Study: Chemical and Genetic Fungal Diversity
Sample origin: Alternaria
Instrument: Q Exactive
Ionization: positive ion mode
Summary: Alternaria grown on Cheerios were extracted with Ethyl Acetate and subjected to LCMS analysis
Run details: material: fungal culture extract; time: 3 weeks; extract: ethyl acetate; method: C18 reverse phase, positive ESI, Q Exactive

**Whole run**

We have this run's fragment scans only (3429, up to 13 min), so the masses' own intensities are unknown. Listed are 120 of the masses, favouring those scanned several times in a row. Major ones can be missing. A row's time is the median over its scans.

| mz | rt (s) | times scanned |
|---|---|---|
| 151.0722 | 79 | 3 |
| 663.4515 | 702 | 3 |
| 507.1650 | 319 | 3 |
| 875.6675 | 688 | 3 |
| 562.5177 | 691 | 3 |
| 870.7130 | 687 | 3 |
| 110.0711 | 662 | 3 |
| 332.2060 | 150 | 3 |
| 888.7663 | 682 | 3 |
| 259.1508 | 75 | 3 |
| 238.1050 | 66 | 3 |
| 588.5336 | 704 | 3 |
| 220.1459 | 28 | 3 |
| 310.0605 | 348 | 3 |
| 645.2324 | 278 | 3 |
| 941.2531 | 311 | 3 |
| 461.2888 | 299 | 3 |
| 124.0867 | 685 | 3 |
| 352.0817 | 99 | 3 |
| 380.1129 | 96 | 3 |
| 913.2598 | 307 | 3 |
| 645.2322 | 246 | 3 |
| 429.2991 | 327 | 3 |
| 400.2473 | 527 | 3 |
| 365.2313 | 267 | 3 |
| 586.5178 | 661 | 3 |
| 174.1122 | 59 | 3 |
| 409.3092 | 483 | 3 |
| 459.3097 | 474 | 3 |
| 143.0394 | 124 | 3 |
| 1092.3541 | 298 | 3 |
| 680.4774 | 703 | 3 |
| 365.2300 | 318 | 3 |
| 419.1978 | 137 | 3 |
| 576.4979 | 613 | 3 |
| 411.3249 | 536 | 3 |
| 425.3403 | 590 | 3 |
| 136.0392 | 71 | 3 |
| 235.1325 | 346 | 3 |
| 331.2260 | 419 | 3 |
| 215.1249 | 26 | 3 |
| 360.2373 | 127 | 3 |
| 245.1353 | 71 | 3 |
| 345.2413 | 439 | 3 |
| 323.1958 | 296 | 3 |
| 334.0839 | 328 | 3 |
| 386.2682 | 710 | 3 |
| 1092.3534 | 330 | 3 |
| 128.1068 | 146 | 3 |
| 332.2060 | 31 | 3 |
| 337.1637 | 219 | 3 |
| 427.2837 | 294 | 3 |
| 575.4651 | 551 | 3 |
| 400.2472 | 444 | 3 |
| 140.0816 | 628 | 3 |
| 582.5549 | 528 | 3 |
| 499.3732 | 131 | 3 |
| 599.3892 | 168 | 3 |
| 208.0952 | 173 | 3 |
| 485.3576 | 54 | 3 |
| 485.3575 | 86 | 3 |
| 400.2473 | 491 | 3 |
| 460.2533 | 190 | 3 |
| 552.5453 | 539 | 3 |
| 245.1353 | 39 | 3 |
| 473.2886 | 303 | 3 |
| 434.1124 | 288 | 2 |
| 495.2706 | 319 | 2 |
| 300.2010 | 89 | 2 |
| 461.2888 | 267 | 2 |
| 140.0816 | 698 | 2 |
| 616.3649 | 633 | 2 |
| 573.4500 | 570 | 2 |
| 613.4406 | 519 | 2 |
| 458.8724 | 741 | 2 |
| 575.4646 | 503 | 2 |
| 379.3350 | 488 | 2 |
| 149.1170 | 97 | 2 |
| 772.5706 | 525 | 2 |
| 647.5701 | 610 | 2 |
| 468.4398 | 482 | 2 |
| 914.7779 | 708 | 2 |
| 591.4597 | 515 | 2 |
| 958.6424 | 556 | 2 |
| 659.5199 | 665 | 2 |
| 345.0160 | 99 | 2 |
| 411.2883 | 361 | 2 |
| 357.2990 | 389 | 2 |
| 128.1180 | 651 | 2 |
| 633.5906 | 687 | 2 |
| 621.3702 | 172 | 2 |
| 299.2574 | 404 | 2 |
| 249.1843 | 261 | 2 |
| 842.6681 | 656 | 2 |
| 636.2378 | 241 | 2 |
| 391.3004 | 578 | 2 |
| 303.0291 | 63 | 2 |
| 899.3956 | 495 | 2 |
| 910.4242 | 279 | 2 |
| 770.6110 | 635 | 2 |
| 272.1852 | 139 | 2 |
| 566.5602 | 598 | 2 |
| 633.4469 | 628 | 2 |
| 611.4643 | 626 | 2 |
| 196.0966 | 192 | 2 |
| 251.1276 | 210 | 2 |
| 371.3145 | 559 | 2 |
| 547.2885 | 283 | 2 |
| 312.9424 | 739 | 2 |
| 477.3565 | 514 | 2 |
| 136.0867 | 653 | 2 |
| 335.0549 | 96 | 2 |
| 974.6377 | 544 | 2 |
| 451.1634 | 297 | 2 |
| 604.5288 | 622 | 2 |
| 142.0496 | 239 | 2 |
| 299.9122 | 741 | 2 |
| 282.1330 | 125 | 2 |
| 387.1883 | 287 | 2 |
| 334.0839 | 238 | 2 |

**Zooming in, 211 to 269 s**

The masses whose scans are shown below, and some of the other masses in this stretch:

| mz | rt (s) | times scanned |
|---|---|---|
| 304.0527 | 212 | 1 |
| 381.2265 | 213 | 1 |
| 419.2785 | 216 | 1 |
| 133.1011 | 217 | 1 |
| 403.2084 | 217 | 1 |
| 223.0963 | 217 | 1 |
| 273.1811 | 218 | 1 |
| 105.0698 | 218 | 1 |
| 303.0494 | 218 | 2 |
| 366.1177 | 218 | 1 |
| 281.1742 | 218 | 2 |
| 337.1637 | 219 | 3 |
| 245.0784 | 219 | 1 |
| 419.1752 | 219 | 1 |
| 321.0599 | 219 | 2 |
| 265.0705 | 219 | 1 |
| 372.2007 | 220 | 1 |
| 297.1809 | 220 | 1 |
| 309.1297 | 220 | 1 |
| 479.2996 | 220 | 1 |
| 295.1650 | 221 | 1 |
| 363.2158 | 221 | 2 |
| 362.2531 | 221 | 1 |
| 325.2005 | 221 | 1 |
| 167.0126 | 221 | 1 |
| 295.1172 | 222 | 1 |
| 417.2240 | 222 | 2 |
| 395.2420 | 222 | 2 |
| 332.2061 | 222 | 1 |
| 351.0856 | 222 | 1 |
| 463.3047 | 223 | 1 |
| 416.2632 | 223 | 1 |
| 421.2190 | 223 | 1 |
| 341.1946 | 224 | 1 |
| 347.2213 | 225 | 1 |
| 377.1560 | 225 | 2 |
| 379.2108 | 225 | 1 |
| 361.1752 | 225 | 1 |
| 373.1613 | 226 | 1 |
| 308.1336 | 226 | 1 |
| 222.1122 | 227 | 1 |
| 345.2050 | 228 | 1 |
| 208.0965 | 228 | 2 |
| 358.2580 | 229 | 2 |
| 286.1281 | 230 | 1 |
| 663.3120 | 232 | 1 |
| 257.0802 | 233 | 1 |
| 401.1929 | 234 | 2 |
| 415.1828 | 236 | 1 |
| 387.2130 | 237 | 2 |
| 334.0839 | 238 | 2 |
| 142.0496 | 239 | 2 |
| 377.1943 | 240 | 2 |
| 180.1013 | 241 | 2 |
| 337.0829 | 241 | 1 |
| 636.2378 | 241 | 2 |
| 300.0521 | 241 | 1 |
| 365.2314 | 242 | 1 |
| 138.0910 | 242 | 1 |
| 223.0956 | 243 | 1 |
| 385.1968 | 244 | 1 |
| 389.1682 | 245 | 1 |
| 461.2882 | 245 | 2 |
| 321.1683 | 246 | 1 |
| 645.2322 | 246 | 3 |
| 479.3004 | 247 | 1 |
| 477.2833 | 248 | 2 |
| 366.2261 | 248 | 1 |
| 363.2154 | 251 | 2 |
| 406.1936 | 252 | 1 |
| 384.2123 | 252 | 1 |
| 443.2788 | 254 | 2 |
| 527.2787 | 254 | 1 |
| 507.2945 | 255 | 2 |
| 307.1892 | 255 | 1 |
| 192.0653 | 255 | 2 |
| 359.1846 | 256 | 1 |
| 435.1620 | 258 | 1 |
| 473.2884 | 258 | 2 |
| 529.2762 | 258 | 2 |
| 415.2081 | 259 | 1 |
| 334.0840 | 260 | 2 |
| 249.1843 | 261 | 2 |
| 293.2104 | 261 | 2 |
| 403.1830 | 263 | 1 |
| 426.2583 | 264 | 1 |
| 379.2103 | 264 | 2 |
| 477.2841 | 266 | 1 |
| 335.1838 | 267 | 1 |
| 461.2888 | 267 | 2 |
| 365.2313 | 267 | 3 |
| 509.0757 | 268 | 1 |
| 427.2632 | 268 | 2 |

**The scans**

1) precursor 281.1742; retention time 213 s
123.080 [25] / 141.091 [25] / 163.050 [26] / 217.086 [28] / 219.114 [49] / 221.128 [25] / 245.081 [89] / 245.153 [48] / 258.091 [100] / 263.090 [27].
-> Ion formula probably C16H25O4+. Some main peaks are unassigned, so the spectrum may be mixed.

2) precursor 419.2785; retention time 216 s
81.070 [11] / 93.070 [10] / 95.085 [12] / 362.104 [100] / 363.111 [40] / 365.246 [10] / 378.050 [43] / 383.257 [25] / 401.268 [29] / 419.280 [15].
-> Ion formula C25H39O5+; adduct and structure open.

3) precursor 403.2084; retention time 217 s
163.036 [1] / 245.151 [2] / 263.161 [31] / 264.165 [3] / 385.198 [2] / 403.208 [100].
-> Likely formula C21H32O6 ([M+Na]+, ion C21H32NaO6+). Confidence 0.98.
Peak formulas, by exact mass: 403.208 = precursor | 385.198 = C21H30NaO5+ loss of H2O | 263.161 = C14H24NaO3+ loss of C7H8O3 | 245.151 = C14H22NaO2+ loss of C7H10O4

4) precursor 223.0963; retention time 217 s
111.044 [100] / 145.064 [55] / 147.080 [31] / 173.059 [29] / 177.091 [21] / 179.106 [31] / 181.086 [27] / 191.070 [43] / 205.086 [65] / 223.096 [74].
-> Ion formula C12H15O4+; adduct and structure open. Confidence 1.00.
Peak formulas, by exact mass: 223.096 = precursor | 205.086 = C12H13O3+ loss of H2O | 191.070 = C11H11O3+ loss of CH4O | 181.086 = C10H13O3+ loss of C2H2O | 179.106 = C11H15O2+ loss of CO2 | 177.091 = C11H13O2+ loss of CH2O2 | 173.059 = C11H9O2+ | 147.080 = C10H11O+ loss of C2H4O3 | 145.064 = C10H9O+ loss of C2H6O3 | 111.044 = C6H7O2+ loss of C6H8O2

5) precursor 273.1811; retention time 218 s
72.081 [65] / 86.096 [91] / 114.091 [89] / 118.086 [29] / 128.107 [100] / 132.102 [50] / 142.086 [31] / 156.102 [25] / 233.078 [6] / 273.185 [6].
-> Likely formula C13H24N2O4 ([M+H]+, ion C13H25N2O4+). Confidence 0.98. Likely class: Carboxylic acids and derivatives.
Possible structures for C13H24N2O4 [M+H]+ (probability): CC(=O)NC(CC(C)C)C(=O)NC(C(=O)O)C(C)C 0.05 | CCC(C)C(NC(C)=O)C(=O)NC(C(=O)O)C(C)C (in silico) 0.05 | CC(=O)NC(C(=O)NC(CC(C)C)C(=O)O)C(C)C 0.04 | none of these 0.86
Peak formulas, by exact mass: 156.102 = C8H14NO2+ loss of C5H11NO2 | 142.086 = C7H12NO2+ loss of C6H13NO2 | 132.102 = C6H14NO2+ loss of C7H11NO2 | 128.107 = C7H14NO+ loss of C6H11NO3 | 118.086 = C5H12NO2+ loss of C8H13NO2 | 114.091 = C6H12NO+ loss of C7H13NO3 | 86.096 = C5H12N+ loss of C8H13NO4 | 72.081 = C4H10N+

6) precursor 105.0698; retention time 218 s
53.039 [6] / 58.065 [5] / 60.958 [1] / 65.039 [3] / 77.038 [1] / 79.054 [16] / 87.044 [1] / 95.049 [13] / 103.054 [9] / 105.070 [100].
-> Ion formula C8H9+; adduct and structure open.

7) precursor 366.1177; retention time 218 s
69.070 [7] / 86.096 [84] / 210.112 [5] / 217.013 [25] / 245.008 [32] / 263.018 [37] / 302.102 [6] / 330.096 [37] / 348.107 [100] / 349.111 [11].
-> Ion formula probably C17H20NO8+. Confidence 0.78.
Peak formulas, by exact mass: 348.107 = C17H18NO7+ loss of H2O | 330.096 = C17H16NO6+ loss of 2 H2O | 302.102 = C16H16NO5+ loss of CH2O2 + H2O | 263.018 = C12H7O7+ loss of C5H13NO | 210.112 = C11H16NO3+ loss of C6H4O5 | 86.096 = C5H12N+ | 69.070 = C5H9+

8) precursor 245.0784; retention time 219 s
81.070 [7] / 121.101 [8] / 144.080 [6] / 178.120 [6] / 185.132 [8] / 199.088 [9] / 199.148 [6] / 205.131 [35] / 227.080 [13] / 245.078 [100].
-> Ion formula probably C12H14NaO4+. This scan alone may not settle the call.

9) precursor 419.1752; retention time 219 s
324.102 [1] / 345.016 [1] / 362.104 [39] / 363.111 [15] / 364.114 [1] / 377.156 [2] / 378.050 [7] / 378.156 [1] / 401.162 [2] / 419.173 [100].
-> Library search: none. Ranked ion formulas (unconfirmed): C28H23N2O2+ 0.29.

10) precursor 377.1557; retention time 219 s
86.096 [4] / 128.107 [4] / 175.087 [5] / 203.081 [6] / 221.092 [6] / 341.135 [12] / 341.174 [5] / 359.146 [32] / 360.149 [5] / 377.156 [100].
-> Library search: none. No confident formula. Mass differences fit H2O to 359.146, 2 H2O to 341.135. By mass alone: 128.107 C7H14NO+, 86.096 C5H12N+.

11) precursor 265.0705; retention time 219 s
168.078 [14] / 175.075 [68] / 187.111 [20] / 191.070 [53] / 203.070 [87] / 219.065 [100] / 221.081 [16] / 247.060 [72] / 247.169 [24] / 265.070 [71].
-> Likely formula C13H12O6 ([M+H]+, ion C13H13O6+). Confidence 0.81.
Peak formulas, by exact mass: 265.070 = precursor | 247.060 = C13H11O5+ loss of H2O | 221.081 = C12H13O4+ loss of CO2 | 219.065 = C12H11O4+ loss of CH2O2 | 203.070 = C12H11O3+ loss of CH2O3 | 191.070 = C11H11O3+ loss of C2H2O3 | 175.075 = C11H11O2+ loss of C2H2O4

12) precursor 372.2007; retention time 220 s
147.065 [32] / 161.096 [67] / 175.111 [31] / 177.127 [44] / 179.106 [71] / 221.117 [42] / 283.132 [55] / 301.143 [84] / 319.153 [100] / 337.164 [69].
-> Likely formula C18H26O7 ([M+NH4]+, ion C18H30NO7+). Confidence 0.99.
Peak formulas, by exact mass: 337.164 = C18H25O6+ loss of H2O + NH3 | 319.153 = C18H23O5+ loss of 2 H2O + NH3 | 301.143 = C18H21O4+ | 283.132 = C18H19O3+ | 221.117 = C13H17O3+ loss of C5H13NO4 | 179.106 = C11H15O2+ loss of C7H15NO5 | 177.127 = C12H17O+ loss of C6H13NO6 | 175.111 = C12H15O+ loss of C6H15NO6 | 161.096 = C11H13O+ | 147.065 = C6H11O4+

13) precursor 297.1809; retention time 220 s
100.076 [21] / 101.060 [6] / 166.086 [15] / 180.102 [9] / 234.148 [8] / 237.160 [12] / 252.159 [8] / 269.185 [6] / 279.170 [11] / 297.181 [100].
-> Level 4: C15H24N2O4 | [M+H]+.
Peak formulas, by exact mass: 297.181 = precursor | 279.170 = C15H23N2O3+ loss of H2O | 269.185 = C14H25N2O3+ loss of CO | 252.159 = C14H22NO3+ loss of CH3NO | 237.160 = C13H21N2O2+ loss of C2H4O2 | 234.148 = C14H20NO2+ loss of CH5NO2 | 180.102 = C10H14NO2+ loss of C5H11NO2 | 166.086 = C9H12NO2+ loss of C6H13NO2 | 101.060 = C5H9O2+ loss of C10H16N2O2 | 100.076 = C5H10NO+ loss of C10H15NO3

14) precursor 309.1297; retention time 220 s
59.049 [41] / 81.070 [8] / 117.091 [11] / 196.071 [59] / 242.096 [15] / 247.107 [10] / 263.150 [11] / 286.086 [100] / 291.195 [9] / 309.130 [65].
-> Ion formula probably C14H22NaO6+. This spectrum alone may not be enough to confirm it.

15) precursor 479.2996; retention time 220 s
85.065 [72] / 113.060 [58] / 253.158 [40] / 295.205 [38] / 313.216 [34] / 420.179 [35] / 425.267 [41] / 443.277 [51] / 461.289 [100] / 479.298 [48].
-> Ion formula C27H43O7+; adduct and structure open. Confidence 1.00.
Peak formulas, by exact mass: 479.298 = precursor | 461.289 = C27H41O6+ loss of H2O | 443.277 = C27H39O5+ loss of 2 H2O | 425.267 = C27H37O4+ loss of 3 H2O | 313.216 = C21H29O2+ loss of C6H14O5 | 253.158 = C18H21O+ | 113.060 = C6H9O2+ | 85.065 = C5H9O+

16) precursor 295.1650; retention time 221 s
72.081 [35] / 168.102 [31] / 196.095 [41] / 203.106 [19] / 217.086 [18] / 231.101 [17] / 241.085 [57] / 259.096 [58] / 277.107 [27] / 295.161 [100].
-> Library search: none. No confident formula. By mass alone: 72.081 C4H10N+.

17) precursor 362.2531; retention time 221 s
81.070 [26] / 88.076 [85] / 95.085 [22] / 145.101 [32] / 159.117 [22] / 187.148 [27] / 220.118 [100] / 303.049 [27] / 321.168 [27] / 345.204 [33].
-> Likely formula C18H35NO6 ([M+H]+, ion C18H36NO6+). Confidence 0.74.
Peak formulas, by exact mass: 220.118 = C9H18NO5+ loss of C9H18O | 187.148 = C14H19+ | 159.117 = C12H15+ | 145.101 = C11H13+ | 95.085 = C7H11+ | 88.076 = C4H10NO+ | 81.070 = C6H9+

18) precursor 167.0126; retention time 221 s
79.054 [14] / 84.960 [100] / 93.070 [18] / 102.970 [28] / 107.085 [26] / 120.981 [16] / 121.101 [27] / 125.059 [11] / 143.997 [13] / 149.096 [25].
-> Reads as inorganic or metal-containing ion. This scan alone may not settle the call. Confidence 0.78.

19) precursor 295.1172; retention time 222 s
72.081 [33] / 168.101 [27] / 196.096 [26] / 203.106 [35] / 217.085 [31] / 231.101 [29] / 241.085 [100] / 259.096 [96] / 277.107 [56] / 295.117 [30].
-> Likely formula C15H18O6 ([M+H]+, ion C15H19O6+). Confidence 0.97.
Possible structures for C15H18O6 [M+H]+ (probability): COc1cc(O)c2c(c1)C1CC(O)C(O)CC1(C)OC2=O 0.29 | Scytalol A, COc1cc(O)c2c(c1)C(O)C1CC(C)(O)OCC1C2=O 0.03 | none of these 0.68
Peak formulas, by exact mass: 295.117 = precursor | 277.107 = C15H17O5+ loss of H2O | 259.096 = C15H15O4+ loss of 2 H2O | 241.085 = C15H13O3+ loss of 3 H2O | 231.101 = C14H15O3+ loss of CH2O2 + H2O | 217.085 = C13H13O3+ loss of C2H6O3 | 203.106 = C13H15O2+ loss of C2H4O4

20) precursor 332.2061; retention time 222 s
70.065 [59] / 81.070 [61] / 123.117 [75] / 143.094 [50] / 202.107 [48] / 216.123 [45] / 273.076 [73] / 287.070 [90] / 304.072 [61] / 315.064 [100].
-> Ion formula probably C16H30NO6+. This scan alone may not settle the call. Confidence 0.82.
Peak formulas, by exact mass: 216.123 = C10H18NO4+ loss of C6H12O2 | 202.107 = C9H16NO4+ loss of C7H14O2 | 123.117 = C9H15+ | 81.070 = C6H9+

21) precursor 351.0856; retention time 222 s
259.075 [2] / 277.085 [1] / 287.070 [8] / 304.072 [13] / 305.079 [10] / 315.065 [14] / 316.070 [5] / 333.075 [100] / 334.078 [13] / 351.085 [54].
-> Likely formula C20H14O6 ([M+H]+, ion C20H15O6+). Confidence 0.88.
Possible structures for C20H14O6 [M+H]+ (probability): 4,7,8,9,10-pentahydroxy-8,9-dihydro-7H-perylen-3-one, O=C1C=Cc2c3ccc(O)c4c3c(c3ccc(O)c1c23)C(O)C(O)C4O 0.23 | Stemphyltoxin II, O=C1CCC2(O)c3c(ccc(O)c31)-c1ccc(O)c3c1C2C1OC1C3=O 0.20 | Alteichin, O=C1CC(O)C2c3c(ccc(O)c31)-c1ccc(O)c3c1C2(O)C=CC3=O 0.16 | none of these 0.41
Peak formulas, by exact mass: 351.085 = precursor | 333.075 = C20H13O5+ loss of H2O | 315.065 = C20H11O4+ loss of 2 H2O | 305.079 = C19H13O4+ loss of CH2O2 | 304.072 = C19H12O4+• | 287.070 = C19H11O3+ loss of CH2O2 + H2O

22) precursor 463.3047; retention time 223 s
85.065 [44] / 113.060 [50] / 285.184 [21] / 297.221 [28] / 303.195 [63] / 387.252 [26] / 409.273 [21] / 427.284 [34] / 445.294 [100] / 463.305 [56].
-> Ion formula C27H43O6+; adduct and structure open. Confidence 1.00.
Peak formulas, by exact mass: 463.305 = precursor | 445.294 = C27H41O5+ loss of H2O | 427.284 = C27H39O4+ loss of 2 H2O | 409.273 = C27H37O3+ loss of 3 H2O | 387.252 = C24H35O4+ loss of C3H8O2 | 303.195 = C19H27O3+ loss of C8H16O3 | 297.221 = C21H29O+ loss of C6H14O5 | 285.184 = C19H25O2+ loss of C8H18O4 | 113.060 = C6H9O2+ | 85.065 = C5H9O+

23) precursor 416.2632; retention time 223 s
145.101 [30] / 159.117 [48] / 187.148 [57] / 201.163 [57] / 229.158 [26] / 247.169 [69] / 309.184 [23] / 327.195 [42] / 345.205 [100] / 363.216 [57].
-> Likely formula C21H34O7 ([M+NH4]+, ion C21H38NO7+). Confidence 0.89.
Peak formulas, by exact mass: 363.216 = C21H31O5+ loss of 2 H2O + NH3 | 345.205 = C21H29O4+ | 327.195 = C21H27O3+ | 201.163 = C15H21+ | 187.148 = C14H19+ | 159.117 = C12H15+ | 145.101 = C11H13+

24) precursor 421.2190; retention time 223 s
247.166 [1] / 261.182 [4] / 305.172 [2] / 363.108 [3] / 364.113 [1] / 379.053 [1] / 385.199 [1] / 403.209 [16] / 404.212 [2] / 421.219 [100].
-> Elutes with scan 23, and the two masses fit one molecule, C21H34O7, as [M+NH4]+ there and [M+Na]+ here. The ion is then C21H34NaO7+.
Peak formulas, by exact mass: 421.219 = precursor | 403.209 = C21H32NaO6+ loss of H2O | 305.172 = C16H26NaO4+ loss of C5H8O3 | 261.182 = C15H26NaO2+ loss of C6H8O5 | 247.166 = C14H24NaO2+ loss of C7H10O5

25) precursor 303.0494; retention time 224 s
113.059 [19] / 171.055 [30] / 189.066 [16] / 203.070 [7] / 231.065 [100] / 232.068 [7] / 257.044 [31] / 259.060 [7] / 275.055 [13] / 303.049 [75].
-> Ion formula C15H11O7+; adduct and structure open. Confidence 1.00.
Peak formulas, by exact mass: 303.049 = precursor | 275.055 = C14H11O6+ loss of CO | 259.060 = C14H11O5+ loss of CO2 | 257.044 = C14H9O5+ loss of CH2O2 | 231.065 = C13H11O4+ loss of C2O3 | 203.070 = C12H11O3+ loss of C3O4

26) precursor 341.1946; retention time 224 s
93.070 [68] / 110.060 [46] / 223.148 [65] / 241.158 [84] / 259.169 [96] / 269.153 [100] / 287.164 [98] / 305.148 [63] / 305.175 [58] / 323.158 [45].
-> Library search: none. No confident formula. Mass differences fit 3 H2O to 287.164. By mass alone: 110.060 C6H8NO+, 93.070 C7H9+.

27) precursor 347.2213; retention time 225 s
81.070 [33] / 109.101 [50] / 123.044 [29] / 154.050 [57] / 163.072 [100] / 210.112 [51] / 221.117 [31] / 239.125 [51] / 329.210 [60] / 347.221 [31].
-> Ion formula probably C21H31O4+. Confidence 0.83.
Peak formulas, by exact mass: 347.221 = precursor | 329.210 = C21H29O3+ loss of H2O | 221.117 = C13H17O3+ loss of C8H14O | 123.044 = C7H7O2+ | 109.101 = C8H13+ | 81.070 = C6H9+

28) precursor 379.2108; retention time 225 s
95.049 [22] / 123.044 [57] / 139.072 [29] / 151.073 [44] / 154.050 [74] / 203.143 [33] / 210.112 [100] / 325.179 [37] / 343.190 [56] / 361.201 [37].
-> Likely formula C21H30O6 ([M+H]+, ion C21H31O6+). Confidence 0.80.
Peak formulas, by exact mass: 361.201 = C21H29O5+ loss of H2O | 343.190 = C21H27O4+ loss of 2 H2O | 325.179 = C21H25O3+ loss of 3 H2O | 203.143 = C14H19O+ loss of C7H12O5 | 123.044 = C7H7O2+ | 95.049 = C6H7O+

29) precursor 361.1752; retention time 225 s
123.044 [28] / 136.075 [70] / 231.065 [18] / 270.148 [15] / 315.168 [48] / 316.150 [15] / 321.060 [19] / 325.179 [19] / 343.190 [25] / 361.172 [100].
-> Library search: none. No confident formula. By mass alone: 136.075 C8H10NO+, 123.044 C7H7O2+.

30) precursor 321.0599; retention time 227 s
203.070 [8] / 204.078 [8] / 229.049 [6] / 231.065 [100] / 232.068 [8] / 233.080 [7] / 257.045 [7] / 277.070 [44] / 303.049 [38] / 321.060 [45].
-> [M+H]+ of C15H12O8. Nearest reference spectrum alternarian acid, O(C)c1cc(O)c(C(=O)O)c(-c2c(C)cc(C(=O)O)oc2=O)c1; the fit is partial, so an isomer is as likely.
Peak formulas, by exact mass: 321.060 = precursor | 303.049 = C15H11O7+ loss of H2O | 277.070 = C14H13O6+ loss of CO2 | 257.045 = C14H9O5+ loss of CH2O2 + H2O | 231.065 = C13H11O4+ loss of C2H2O4

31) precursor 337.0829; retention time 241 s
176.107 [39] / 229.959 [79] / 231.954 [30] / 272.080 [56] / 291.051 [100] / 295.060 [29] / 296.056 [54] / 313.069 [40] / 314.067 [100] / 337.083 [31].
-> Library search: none. No confident formula.

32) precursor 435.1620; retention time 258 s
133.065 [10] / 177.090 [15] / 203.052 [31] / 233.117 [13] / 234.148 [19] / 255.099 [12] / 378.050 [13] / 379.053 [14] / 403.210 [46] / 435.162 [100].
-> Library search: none. No confident formula. Mass differences fit C6H12O6 to 255.099.

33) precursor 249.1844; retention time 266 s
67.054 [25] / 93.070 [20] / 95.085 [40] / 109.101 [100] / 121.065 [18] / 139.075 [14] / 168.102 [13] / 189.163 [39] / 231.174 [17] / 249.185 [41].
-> Likely formula C16H24O2 ([M+H]+, ion C16H25O2+). Confidence 0.80.
Peak formulas, by exact mass: 249.185 = precursor | 231.174 = C16H23O+ loss of H2O | 189.163 = C14H21+ loss of C2H4O2 | 139.075 = C8H11O2+ loss of C8H14 | 121.065 = C8H9O+ loss of C8H16O | 109.101 = C8H13+ loss of C8H12O2 | 95.085 = C7H11+ loss of C9H14O2 | 93.070 = C7H9+ loss of C9H16O2 | 67.054 = C5H7+ loss of C11H18O2

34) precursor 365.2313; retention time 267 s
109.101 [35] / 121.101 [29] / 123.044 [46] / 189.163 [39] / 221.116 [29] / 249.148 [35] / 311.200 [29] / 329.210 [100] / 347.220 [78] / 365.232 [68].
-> Ion formula C21H33O5+; adduct and structure open. Confidence 1.00.
Peak formulas, by exact mass: 365.232 = precursor | 347.220 = C21H31O4+ loss of H2O | 329.210 = C21H29O3+ loss of 2 H2O | 311.200 = C21H27O2+ loss of 3 H2O | 249.148 = C15H21O3+ loss of C6H12O2 | 221.116 = C13H17O3+ loss of C8H16O2 | 189.163 = C14H21+ loss of C7H12O5 | 123.044 = C7H7O2+ | 109.101 = C8H13+

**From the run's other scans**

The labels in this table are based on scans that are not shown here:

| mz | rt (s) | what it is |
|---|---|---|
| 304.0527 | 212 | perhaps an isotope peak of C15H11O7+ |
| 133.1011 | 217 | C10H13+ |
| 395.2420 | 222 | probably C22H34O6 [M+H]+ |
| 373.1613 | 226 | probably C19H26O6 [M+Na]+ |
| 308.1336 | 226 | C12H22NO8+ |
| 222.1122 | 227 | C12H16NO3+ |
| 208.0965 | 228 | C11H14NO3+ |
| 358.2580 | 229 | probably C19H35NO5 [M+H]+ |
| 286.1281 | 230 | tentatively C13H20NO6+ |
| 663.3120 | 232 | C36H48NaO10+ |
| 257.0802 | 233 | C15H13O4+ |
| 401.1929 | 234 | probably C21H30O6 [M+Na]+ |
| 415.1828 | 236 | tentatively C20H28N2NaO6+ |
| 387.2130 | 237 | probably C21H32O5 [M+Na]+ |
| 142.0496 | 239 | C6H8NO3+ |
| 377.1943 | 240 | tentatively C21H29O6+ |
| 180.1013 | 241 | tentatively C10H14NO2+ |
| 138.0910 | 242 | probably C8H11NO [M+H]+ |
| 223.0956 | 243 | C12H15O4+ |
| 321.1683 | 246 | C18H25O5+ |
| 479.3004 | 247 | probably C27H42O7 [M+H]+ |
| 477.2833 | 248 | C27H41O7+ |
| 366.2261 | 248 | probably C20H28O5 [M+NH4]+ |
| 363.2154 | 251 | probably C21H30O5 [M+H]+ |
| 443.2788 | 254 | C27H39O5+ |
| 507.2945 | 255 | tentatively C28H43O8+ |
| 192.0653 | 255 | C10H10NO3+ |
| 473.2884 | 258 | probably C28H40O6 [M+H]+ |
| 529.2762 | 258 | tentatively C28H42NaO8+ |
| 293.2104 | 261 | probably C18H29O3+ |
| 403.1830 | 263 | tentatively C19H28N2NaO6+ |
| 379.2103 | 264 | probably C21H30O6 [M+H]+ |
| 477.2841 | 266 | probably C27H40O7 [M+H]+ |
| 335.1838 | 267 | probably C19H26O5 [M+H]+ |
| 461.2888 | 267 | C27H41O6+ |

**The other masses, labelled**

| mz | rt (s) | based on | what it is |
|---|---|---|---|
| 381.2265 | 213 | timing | probably [M+H]+ of the molecule that gives 403.2084 (C21H32O6) |
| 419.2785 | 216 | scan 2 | probably C25H39O5+ |
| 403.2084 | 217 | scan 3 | probably C21H32O6 [M+Na]+ |
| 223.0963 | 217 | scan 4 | C12H15O4+ |
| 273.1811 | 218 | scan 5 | probably C13H24N2O4 [M+H]+ |
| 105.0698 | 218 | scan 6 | probably C8H9+ |
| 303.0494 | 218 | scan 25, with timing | probably [M+H-H2O]+ of the molecule that gives 321.0599 (tentatively alternarian acid or an isomer) |
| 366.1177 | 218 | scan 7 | tentatively C17H20NO8+ |
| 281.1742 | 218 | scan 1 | tentatively C16H25O4+ (the spectrum may be mixed) |
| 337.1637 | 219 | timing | probably [M+H-H2O]+ of the molecule that gives 372.2007 (C18H26O7) |
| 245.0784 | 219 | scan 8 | tentatively C12H14NaO4+ |
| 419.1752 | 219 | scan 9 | not assigned |
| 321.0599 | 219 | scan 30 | tentatively alternarian acid or an isomer, C15H12O8 [M+H]+ |
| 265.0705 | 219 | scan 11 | probably C13H12O6 [M+H]+ |
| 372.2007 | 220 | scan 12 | probably C18H26O7 [M+NH4]+ |
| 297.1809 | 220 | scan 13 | probably C15H24N2O4 [M+H]+ |
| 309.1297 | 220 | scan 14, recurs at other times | tentatively C14H22NaO6+ (perhaps background, or a peak's tail) |
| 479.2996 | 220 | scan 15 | C27H43O7+ |
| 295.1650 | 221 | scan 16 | not assigned |
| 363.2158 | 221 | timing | probably [M+H-2H2O]+ of the molecule that gives 416.2632 (C21H34O7) |
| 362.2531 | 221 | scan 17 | probably C18H35NO6 [M+H]+ |
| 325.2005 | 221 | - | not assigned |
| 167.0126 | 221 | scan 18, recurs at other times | probably an inorganic or metal-containing ion (perhaps background, or a peak's tail) |
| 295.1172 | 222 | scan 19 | probably C15H18O6 [M+H]+ |
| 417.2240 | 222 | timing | probably [M+Na]+ of the molecule that gives 395.2420 (C22H34O6) |
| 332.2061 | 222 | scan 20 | tentatively C16H30NO6+ |
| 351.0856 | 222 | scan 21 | probably C20H14O6 [M+H]+ |
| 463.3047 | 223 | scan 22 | C27H43O6+ |
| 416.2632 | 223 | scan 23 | probably C21H34O7 [M+NH4]+ |
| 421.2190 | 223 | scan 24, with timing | probably [M+Na]+ of the molecule that gives 416.2632 (C21H34O7) |
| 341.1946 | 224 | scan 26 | not assigned |
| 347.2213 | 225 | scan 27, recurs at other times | tentatively C21H31O4+ (perhaps background, or a peak's tail) |
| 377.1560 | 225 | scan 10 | not assigned |
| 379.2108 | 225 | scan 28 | probably C21H30O6 [M+H]+ |
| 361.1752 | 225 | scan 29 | not assigned |
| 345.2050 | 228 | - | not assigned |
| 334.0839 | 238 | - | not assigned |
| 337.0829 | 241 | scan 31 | not assigned |
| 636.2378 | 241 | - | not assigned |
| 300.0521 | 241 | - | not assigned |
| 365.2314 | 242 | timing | probably [M+H]+ of the molecule that gives 387.2130 (C21H32O5) |
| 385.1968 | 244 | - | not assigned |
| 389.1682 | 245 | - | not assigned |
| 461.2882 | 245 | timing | probably [M+H-H2O]+ of the molecule that gives 479.3004 (C27H42O7) |
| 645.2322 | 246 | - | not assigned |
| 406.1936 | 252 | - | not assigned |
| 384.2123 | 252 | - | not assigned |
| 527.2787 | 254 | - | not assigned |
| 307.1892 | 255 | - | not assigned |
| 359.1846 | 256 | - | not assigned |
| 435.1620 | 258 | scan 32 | not assigned |
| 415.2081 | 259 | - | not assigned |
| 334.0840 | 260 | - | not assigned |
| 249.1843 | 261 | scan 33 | probably C16H24O2 [M+H]+ |
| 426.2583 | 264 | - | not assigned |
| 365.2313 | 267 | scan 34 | C21H33O5+ |
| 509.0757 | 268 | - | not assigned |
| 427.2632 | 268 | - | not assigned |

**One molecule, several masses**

- At 217 s, 2 masses probably come from one molecule, C21H32O6: 403.2084 [M+Na]+ and 381.2265 [M+H]+.
- At 219 s, 2 masses probably come from one molecule, tentatively alternarian acid or an isomer (C15H12O8): 321.0599 [M+H]+ and 303.0494 [M+H-H2O]+.
- At 220 s, 2 masses probably come from one molecule, C18H26O7: 372.2007 [M+NH4]+ and 337.1637 [M+H-H2O]+.
- At 222 s, 2 masses probably come from one molecule, C22H34O6: 395.2420 [M+H]+ and 417.2240 [M+Na]+.
- At 223 s, 3 masses probably come from one molecule, C21H34O7: 416.2632 [M+NH4]+, 421.2190 [M+Na]+ and 363.2158 [M+H-2H2O]+.
- At 237 s, 2 masses probably come from one molecule, C21H32O5: 387.2130 [M+Na]+ and 365.2314 [M+H]+.
- At 247 s, 2 masses probably come from one molecule, C27H42O7: 479.3004 [M+H]+ and 461.2882 [M+H-H2O]+.